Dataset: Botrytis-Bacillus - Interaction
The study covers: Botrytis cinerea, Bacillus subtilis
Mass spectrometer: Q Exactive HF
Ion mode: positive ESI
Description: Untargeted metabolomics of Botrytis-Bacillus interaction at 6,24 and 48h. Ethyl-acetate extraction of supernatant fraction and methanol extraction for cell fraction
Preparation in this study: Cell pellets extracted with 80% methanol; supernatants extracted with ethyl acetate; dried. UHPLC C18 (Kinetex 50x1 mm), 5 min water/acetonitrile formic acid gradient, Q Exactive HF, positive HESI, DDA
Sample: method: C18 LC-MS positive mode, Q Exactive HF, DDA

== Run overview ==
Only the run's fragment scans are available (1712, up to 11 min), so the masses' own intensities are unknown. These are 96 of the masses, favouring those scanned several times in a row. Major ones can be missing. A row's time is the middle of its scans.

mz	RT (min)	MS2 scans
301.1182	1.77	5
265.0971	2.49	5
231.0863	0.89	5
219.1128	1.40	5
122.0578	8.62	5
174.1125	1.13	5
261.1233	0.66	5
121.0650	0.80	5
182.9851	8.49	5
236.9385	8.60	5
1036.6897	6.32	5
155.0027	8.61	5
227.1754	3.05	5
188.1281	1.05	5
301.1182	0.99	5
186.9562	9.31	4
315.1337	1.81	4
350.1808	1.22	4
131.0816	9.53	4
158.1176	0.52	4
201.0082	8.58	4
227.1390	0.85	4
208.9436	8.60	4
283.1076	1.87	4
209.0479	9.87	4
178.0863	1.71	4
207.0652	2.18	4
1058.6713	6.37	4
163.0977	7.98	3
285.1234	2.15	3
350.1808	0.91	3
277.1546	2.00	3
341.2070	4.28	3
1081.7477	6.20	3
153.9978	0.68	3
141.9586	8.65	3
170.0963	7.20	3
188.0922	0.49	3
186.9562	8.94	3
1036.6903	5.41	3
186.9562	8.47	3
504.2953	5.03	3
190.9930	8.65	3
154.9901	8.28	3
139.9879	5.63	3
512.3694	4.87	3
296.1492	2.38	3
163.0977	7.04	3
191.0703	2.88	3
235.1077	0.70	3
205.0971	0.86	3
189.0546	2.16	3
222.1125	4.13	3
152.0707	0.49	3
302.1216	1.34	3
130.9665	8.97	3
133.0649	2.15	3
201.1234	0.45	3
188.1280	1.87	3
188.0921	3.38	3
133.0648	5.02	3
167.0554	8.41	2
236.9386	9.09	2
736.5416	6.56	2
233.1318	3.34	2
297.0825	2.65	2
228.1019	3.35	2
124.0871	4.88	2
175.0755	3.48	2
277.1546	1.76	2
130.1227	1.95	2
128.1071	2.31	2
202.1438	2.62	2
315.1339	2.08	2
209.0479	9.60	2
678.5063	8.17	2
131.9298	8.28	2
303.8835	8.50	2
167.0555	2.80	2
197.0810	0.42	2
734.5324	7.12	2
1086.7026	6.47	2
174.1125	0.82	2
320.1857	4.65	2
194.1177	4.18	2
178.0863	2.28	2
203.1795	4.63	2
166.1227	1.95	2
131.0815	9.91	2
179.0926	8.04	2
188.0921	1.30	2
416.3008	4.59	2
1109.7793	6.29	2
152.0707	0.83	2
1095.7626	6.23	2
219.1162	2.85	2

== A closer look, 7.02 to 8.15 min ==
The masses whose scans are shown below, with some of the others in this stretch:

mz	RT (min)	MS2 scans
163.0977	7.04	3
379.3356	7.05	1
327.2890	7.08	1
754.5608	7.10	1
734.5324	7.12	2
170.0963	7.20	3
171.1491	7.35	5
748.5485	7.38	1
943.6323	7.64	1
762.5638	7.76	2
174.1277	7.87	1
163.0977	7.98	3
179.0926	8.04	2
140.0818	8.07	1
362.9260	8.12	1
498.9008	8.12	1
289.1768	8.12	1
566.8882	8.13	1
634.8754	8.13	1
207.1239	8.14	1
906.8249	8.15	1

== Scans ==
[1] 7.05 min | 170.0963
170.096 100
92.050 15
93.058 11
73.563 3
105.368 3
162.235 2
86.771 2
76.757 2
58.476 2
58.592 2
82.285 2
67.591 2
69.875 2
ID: Neutral losses: C6H6 to 92.050. Composition C12H12N+; not identified further.

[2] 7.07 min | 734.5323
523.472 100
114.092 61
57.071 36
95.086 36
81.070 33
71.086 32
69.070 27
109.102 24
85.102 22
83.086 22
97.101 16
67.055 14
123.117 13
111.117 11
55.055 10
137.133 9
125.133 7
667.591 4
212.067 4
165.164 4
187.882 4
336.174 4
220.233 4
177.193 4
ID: Fragments: 523.472 C33H63O4+, 114.092 C6H12NO+, 57.071 C4H9+. Ion formula probably C39H77NO9P+.

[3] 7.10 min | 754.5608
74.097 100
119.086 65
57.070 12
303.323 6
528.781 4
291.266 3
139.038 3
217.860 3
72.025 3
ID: Candidate ion formulas, none certain: C46H76NO7+ 0.72. If right, neutral C46H75NO7, [M+H]+. If C46H76NO7+: assigned product ions: 119.086 C9H11+, 74.097 C4H12N+, 57.070 C4H9+.

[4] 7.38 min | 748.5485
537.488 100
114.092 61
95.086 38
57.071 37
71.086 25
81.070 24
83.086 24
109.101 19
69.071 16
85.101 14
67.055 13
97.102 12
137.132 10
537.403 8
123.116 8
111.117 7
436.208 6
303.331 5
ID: Assigned product ions: 537.488 C34H65O4+, 114.092 C6H12NO+, 95.086 C7H11+, 81.070 C6H9+, 71.086 C5H11+, 57.071 C4H9+. Ion formula probably C40H79NO9P+.

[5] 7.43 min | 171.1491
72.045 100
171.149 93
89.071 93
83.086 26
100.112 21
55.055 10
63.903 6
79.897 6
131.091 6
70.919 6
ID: Likely formula C9H18N2O ([M+H]+, ion C9H19N2O+).
Candidates for C9H18N2O [M+H]+, with the chance of each:
  3-Cyclohexyl-1,1-dimethylurea, CN(C)C(=O)NC1CCCCC1, p=0.27
  none of these, p=0.73

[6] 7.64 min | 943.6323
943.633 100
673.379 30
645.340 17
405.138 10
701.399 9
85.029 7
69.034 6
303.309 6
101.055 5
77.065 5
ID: Low-mass fragments fit 85.029 C4H5O2+, 69.034 C4H5O+.

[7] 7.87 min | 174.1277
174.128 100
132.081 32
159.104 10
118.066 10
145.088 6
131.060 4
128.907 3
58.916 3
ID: Neutral losses: C3H6 to 132.081, C4H8 to 118.066. Fragment formulas: 132.081 C9H10N+, 118.066 C8H8N+. Tentatively 2,2,4-Trimethyl-1,2-dihydroquinoline, CC1=CC(C)(C)Nc2ccccc21 (C12H15N, [M+H]+).
Candidates, with the chance of each:
  2,2,4-Trimethyl-1,2-dihydroquinoline, CC1=CC(C)(C)Nc2ccccc21 as [M+H]+, p=0.64
  1-(2-aminophenyl)-2-methylpent-1-en-1-ol, CCCC(C)=C(O)c1ccccc1N as [M+H-H2O]+, p=0.03
  none of these, p=0.33

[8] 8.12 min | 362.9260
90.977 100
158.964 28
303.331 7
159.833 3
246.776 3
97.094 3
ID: Reads as salt cluster ion.

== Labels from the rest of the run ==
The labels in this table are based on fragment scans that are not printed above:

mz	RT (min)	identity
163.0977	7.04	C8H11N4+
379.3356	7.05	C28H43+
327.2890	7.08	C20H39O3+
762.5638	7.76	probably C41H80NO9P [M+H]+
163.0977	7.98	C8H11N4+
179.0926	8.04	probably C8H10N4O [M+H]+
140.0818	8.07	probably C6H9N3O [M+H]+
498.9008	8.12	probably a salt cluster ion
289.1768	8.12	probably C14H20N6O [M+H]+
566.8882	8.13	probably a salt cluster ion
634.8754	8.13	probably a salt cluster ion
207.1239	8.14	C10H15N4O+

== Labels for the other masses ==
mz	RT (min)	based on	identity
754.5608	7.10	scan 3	not assigned
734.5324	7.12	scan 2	tentatively C39H77NO9P+
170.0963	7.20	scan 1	C12H12N+
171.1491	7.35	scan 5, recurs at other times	probably C9H18N2O [M+H]+ (perhaps background, or a peak's tail)
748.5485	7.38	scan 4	tentatively C40H79NO9P+
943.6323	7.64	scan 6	not assigned
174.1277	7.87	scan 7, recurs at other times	tentatively 2,2,4-Trimethyl-1,2-dihydroquinoline, C12H15N [M+H]+, usually a lab contaminant (perhaps background, or a peak's tail)
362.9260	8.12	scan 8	probably a salt cluster ion
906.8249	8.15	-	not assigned